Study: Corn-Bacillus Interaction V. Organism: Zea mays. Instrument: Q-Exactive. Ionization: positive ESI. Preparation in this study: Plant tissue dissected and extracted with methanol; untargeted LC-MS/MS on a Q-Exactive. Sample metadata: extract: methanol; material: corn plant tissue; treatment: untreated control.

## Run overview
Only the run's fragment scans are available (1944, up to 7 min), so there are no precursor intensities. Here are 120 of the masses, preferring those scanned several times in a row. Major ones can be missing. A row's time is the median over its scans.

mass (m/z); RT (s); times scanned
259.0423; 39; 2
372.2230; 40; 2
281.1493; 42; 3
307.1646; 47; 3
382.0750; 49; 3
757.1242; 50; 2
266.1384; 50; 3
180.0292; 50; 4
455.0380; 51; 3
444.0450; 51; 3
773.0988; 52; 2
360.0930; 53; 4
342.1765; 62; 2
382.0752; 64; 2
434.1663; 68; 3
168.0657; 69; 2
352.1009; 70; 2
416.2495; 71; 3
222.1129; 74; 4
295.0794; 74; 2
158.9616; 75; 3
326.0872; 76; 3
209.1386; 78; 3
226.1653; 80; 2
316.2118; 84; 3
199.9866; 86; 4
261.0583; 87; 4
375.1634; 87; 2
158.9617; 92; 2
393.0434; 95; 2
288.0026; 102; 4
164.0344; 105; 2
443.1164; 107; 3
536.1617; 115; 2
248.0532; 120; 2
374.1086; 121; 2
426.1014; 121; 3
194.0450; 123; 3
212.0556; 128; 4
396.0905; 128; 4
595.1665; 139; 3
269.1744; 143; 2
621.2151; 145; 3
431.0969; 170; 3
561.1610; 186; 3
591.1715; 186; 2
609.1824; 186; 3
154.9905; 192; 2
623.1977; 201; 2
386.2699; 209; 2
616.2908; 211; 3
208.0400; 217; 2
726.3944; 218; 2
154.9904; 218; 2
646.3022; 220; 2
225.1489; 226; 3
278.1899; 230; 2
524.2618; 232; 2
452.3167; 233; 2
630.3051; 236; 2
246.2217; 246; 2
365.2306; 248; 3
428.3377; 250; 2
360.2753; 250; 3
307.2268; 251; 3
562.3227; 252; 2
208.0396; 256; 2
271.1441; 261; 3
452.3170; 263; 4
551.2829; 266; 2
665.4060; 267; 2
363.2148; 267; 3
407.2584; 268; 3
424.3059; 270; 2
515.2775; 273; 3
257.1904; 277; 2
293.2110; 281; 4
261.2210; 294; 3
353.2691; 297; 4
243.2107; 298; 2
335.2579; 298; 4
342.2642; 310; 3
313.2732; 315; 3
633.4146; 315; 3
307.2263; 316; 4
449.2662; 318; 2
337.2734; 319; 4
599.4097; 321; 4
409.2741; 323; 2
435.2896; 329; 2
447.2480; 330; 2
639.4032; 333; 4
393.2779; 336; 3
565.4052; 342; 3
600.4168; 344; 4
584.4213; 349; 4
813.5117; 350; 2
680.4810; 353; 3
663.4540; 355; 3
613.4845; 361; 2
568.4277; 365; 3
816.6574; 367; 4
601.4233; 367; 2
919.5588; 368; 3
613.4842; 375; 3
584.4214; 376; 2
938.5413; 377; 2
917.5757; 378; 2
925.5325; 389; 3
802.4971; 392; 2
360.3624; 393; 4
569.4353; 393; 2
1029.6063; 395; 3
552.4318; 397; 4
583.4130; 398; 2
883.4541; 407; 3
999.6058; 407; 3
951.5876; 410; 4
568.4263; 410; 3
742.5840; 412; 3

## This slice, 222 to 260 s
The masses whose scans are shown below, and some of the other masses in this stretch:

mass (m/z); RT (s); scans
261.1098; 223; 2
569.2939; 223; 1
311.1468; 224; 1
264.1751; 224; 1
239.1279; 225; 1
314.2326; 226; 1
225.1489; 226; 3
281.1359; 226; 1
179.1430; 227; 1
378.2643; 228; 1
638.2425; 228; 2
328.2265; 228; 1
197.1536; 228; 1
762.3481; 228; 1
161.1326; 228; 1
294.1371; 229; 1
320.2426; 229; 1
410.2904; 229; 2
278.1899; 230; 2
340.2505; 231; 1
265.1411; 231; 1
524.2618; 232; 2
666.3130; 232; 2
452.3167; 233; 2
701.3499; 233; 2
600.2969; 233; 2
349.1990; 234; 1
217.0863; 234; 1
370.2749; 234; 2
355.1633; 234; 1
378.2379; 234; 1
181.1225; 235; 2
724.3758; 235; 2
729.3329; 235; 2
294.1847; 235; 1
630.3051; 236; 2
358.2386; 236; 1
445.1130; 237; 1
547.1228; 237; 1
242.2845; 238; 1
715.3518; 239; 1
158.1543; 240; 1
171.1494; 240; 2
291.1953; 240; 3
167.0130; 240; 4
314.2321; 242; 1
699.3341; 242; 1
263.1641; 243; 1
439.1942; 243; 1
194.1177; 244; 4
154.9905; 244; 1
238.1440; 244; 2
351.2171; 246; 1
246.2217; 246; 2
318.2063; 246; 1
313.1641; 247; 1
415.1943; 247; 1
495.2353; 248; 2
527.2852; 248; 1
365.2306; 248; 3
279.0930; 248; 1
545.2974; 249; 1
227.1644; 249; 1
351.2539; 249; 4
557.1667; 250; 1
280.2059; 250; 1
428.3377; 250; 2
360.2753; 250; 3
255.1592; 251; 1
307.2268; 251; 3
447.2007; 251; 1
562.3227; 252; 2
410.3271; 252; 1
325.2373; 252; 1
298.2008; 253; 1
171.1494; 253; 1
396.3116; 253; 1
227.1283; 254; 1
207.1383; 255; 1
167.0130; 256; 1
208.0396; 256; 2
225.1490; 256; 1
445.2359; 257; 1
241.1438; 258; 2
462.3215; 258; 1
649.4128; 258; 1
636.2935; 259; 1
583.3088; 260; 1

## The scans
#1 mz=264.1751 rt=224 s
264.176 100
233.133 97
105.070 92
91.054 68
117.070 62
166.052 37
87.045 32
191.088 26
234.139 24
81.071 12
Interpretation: Ion formula C19H22N+; adduct and structure open. (p = 1.00)

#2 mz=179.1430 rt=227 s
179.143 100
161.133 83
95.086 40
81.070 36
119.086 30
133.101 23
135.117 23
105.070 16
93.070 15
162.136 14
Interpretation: Ion formula C12H19O+; adduct and structure open. (p = 1.00)

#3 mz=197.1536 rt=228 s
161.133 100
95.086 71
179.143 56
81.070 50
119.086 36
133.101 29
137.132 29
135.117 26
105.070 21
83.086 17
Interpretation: Level 3: related to the [M+H-H2O]+ ion of 3-hydroxylauric acid, CCCCCCCCCC(O)CC(=O)O, with -H2 (-2.0157 Da). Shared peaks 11, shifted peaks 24. Ion formula C12H21O2+. The formula is firmer than the structure.

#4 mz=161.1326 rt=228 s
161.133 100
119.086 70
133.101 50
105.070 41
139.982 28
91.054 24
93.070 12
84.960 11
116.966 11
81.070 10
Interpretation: Ion formula C12H17+; adduct and structure open. (p = 0.93)

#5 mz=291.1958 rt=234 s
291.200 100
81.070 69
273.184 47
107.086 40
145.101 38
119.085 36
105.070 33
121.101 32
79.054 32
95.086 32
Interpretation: Precursor loses H2O to 273.184. Small ions: 145.101 C11H13+, 119.085 C9H11+, 107.086 C8H11+, 105.070 C8H9+, 81.070 C6H9+. Ranked ion formulas (unconfirmed): C18H27O3+ 0.84.

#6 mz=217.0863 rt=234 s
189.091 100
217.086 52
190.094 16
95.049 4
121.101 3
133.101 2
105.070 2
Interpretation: Ion formula C13H13O3+; adduct and structure open. (p = 1.00)

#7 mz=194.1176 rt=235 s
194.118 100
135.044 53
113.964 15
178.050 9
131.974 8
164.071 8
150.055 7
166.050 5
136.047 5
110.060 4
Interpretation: Precursor loses C3H9N to 135.044. Ion C11H16NO2+, likely [M+H]+ of C11H15NO2; structure open. (p = 0.73)

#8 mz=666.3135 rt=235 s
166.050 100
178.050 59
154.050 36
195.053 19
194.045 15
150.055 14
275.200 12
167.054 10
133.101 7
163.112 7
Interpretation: Small ions: 163.112 C11H15O+, 133.101 C10H13+. Ranked ion formulas (unconfirmed): C33H48NO13+ 0.41.

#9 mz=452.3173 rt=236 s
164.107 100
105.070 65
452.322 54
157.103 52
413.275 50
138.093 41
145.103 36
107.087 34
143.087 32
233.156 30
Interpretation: Small ions: 105.070 C8H9+.

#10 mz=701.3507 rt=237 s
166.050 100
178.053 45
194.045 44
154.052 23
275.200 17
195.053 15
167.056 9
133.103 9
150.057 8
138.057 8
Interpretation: Ranked ion formulas (unconfirmed): C40H47F2N4O5+ 0.55. If right, neutral C40H46F2N4O5, [M+H]+.

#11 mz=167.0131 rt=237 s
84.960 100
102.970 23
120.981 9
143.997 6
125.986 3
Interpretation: Likely inorganic or metal-containing ion. (p = 0.80)

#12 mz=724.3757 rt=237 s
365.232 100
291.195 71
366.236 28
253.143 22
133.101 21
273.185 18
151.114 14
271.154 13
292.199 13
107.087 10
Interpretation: Best ion formula, uncertain: C33H58NO16+. This ion alone may not settle the call. (p = 0.69)

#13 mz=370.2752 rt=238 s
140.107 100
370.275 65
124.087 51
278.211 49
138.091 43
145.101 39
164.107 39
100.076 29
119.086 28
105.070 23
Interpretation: Small ions: 145.101 C11H13+, 119.086 C9H11+, 105.070 C8H9+.

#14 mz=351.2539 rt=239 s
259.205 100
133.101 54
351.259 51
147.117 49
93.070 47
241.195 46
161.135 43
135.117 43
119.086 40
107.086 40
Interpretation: Small ions: 147.117 C11H15+, 135.117 C10H15+, 133.101 C10H13+, 119.086 C9H11+, 93.070 C7H9+. Ranked ion formulas (unconfirmed): C21H35O4+ 0.42.

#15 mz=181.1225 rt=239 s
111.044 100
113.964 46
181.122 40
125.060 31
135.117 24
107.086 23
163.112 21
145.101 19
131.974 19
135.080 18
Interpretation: Precursor loses H2O to 163.112, 2 H2O to 145.101, CH2O2 to 135.117, C4H8 to 125.060. Ion C11H17O2+, likely [M+H]+ of C11H16O2; structure open. (p = 0.76)

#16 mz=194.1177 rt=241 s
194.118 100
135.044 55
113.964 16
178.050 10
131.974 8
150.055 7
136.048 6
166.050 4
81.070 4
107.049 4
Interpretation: Precursor loses C3H9N to 135.044. Ion C11H16NO2+, likely [M+H]+ of C11H15NO2; structure open. (p = 0.73)

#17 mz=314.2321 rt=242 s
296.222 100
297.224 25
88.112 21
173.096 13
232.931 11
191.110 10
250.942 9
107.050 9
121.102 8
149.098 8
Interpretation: Precursor loses H2O to 296.222. Best ion formula, uncertain: C17H32NO4+. (p = 0.51)

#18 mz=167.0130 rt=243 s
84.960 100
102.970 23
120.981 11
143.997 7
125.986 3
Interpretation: Likely inorganic or metal-containing ion. (p = 0.80)

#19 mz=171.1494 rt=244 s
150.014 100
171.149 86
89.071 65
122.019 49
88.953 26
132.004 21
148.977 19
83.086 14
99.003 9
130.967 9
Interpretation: Best ion formula, uncertain: C9H19N2O+. May be an in-source fragment. Much of the strong signal is not assigned to this ion.

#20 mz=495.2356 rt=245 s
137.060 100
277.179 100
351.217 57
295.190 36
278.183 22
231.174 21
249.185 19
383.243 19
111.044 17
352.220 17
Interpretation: Not annotated.

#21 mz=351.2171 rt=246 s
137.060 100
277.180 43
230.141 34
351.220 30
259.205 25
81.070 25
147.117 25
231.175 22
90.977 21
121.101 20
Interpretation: Ion formula C20H31O5+; adduct and structure open. (p = 0.98)

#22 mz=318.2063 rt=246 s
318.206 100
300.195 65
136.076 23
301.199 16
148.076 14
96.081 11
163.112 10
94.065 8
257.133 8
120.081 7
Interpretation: Ion formula C19H28NO3+; adduct and structure open. (p = 1.00)

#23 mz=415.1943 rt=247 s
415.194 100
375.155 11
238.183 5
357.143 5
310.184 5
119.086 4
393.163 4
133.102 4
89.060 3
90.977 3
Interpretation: Small ions: 119.086 C9H11+, 89.060 C4H9O2+. Often a marker: 89.060 (polyethylene glycol unit); isomers are possible.

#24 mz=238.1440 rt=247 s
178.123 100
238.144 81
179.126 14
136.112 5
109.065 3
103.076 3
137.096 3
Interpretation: Precursor loses C2H4O2 to 178.123. Ion C13H20NO3+, likely [M+H]+ of C13H19NO3; structure open. (p = 0.77)

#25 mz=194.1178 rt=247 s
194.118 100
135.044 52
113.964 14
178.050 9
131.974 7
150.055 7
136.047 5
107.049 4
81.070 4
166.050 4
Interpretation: Precursor loses C3H9N to 135.044. Ion C11H16NO2+, likely [M+H]+ of C11H15NO2; structure open. (p = 0.73)

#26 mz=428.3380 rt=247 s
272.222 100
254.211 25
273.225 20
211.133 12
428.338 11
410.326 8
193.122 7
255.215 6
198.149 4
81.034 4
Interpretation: Best ion formula, uncertain: C24H46NO5+. A better scan would help confirm this. (p = 0.83)

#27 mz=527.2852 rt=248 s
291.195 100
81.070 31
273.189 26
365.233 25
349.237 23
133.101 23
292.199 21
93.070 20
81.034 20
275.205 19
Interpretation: Ion formula C27H43O10+; adduct and structure open. This ion alone may not settle the call. (p = 0.91)

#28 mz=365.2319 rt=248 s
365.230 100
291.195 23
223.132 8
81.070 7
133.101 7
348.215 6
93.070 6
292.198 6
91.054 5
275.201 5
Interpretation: Best ion formula, uncertain: C21H33O5+. A better scan would help confirm this. (p = 0.85).
Chance of each structure for C21H32O5 [M+H]+:
Tetrahydrocortisone, CC12CCC(O)CC1CCC1C2C(=O)CC2(C)C1CCC2(O)C(=O)CO 21%
other 79%

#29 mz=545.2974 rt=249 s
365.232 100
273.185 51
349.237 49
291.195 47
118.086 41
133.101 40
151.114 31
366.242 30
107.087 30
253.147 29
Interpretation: Ion formula C27H45O11+; adduct and structure open. (p = 0.93)

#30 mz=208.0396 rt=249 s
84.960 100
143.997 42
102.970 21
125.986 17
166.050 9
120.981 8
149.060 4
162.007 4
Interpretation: Probably not a sample metabolite as such: calcium adduct ion, CaC7H10N3O2+. (p = 0.80)

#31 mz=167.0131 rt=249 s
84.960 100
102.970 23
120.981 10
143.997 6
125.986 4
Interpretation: Likely inorganic or metal-containing ion. (p = 0.80)

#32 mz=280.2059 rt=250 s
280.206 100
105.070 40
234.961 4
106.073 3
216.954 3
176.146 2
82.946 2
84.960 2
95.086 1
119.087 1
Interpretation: Ion formula C20H26N+; adduct and structure open. (p = 0.97)

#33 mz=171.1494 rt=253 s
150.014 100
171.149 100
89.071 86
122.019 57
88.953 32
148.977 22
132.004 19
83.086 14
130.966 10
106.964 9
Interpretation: Best ion formula, uncertain: C9H19N2O+. This spectrum alone may not be enough to confirm it. Much of the strong signal is not assigned to this ion.

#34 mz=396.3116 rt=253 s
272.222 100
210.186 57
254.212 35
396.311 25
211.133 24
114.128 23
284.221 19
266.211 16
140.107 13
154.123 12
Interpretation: Level 4: C23H42NO4+.

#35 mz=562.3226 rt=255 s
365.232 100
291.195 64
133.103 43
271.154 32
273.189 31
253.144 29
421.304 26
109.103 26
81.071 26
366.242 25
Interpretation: Best ion formula, uncertain: C27H48NO11+. (p = 0.77)

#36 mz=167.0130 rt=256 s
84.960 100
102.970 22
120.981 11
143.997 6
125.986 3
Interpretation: Likely inorganic or metal-containing ion. (p = 0.80)

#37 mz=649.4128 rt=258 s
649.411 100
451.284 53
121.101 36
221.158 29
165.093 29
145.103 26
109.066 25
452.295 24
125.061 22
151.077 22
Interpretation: Not annotated.

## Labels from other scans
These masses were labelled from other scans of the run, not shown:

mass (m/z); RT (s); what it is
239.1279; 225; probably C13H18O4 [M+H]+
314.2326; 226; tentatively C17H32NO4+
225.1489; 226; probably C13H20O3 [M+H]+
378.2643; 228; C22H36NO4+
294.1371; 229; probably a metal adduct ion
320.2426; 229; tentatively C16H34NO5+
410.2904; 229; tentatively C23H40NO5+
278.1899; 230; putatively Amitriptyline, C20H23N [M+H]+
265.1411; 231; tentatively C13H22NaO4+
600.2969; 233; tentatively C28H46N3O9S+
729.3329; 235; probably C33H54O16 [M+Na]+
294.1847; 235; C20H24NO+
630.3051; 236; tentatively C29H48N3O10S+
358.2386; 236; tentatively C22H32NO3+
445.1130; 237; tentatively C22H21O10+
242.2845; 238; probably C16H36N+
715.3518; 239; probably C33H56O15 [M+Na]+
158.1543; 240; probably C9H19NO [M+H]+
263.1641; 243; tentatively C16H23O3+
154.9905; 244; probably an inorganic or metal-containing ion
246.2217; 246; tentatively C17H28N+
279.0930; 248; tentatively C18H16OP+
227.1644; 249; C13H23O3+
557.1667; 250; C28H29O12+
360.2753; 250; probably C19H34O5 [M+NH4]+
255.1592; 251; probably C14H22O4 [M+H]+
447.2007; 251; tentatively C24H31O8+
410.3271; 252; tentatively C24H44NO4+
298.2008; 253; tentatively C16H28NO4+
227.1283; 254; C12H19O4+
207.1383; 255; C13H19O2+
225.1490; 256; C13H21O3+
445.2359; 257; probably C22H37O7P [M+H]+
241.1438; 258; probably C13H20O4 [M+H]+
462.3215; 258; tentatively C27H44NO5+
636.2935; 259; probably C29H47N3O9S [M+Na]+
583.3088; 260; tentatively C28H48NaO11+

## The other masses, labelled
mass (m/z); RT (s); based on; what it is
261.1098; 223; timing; probably [M+Na]+ of the molecule that gives 239.1279 (C13H18O4)
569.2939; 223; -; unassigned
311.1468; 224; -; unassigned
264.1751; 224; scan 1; C19H22N+
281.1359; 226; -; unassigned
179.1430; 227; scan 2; C12H19O+
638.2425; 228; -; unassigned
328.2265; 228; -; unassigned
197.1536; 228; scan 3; C12H21O2+
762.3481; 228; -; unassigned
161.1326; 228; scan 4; C12H17+
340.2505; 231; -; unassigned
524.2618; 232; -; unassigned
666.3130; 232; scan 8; unassigned
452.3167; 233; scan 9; unassigned
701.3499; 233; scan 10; unassigned
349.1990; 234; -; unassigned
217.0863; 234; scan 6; C13H13O3+
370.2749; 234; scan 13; unassigned
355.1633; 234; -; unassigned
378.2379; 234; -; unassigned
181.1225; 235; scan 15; probably C11H16O2 [M+H]+
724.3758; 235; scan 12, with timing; probably [M+NH4]+ of the molecule that gives 729.3329 (C33H54O16)
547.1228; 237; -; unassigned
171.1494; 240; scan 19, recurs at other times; tentatively C9H19N2O+ (the spectrum may be mixed) (perhaps background, or a peak's tail)
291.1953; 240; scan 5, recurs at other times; unassigned (perhaps background, or a peak's tail)
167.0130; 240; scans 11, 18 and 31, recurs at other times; probably an inorganic or metal-containing ion (perhaps background, or a peak's tail)
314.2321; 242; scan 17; tentatively C17H32NO4+
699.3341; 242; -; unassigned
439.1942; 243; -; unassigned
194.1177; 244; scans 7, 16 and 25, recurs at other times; probably C11H15NO2 [M+H]+ (perhaps background, or a peak's tail)
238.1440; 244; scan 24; probably C13H19NO3 [M+H]+
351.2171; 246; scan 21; C20H31O5+
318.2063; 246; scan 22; C19H28NO3+
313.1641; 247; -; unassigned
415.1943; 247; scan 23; unassigned
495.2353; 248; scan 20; unassigned
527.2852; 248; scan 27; probably C27H43O10+
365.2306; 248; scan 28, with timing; tentatively C21H33O5+, though it may just be [M+Na]+ of the molecule that gives 360.2753 (C19H34O5)
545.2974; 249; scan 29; C27H45O11+
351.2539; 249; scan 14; unassigned
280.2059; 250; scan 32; C20H26N+
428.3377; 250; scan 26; tentatively C24H46NO5+
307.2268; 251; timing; probably [M+H-2H2O]+ of the molecule that gives 360.2753 (C19H34O5)
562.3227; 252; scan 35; tentatively C27H48NO11+
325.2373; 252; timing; probably [M+H-H2O]+ of the molecule that gives 360.2753 (C19H34O5)
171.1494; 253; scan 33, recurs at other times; tentatively C9H19N2O+ (the spectrum may be mixed) (perhaps background, or a peak's tail)
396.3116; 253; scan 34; C23H42NO4+
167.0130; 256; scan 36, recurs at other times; probably an inorganic or metal-containing ion (perhaps background, or a peak's tail)
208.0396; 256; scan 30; probably a calcium adduct ion
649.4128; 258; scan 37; unassigned

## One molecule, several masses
- At 225 s, 2 masses probably come from one molecule, C13H18O4: 239.1279 [M+H]+ and 261.1098 [M+Na]+.
- At 235 s, 2 masses probably come from one molecule, C33H54O16: 729.3329 [M+Na]+ and 724.3758 [M+NH4]+.
- At 250 s, 3 masses probably come from one molecule, C19H34O5: 360.2753 [M+NH4]+, 325.2373 [M+H-H2O]+ and 307.2268 [M+H-2H2O]+.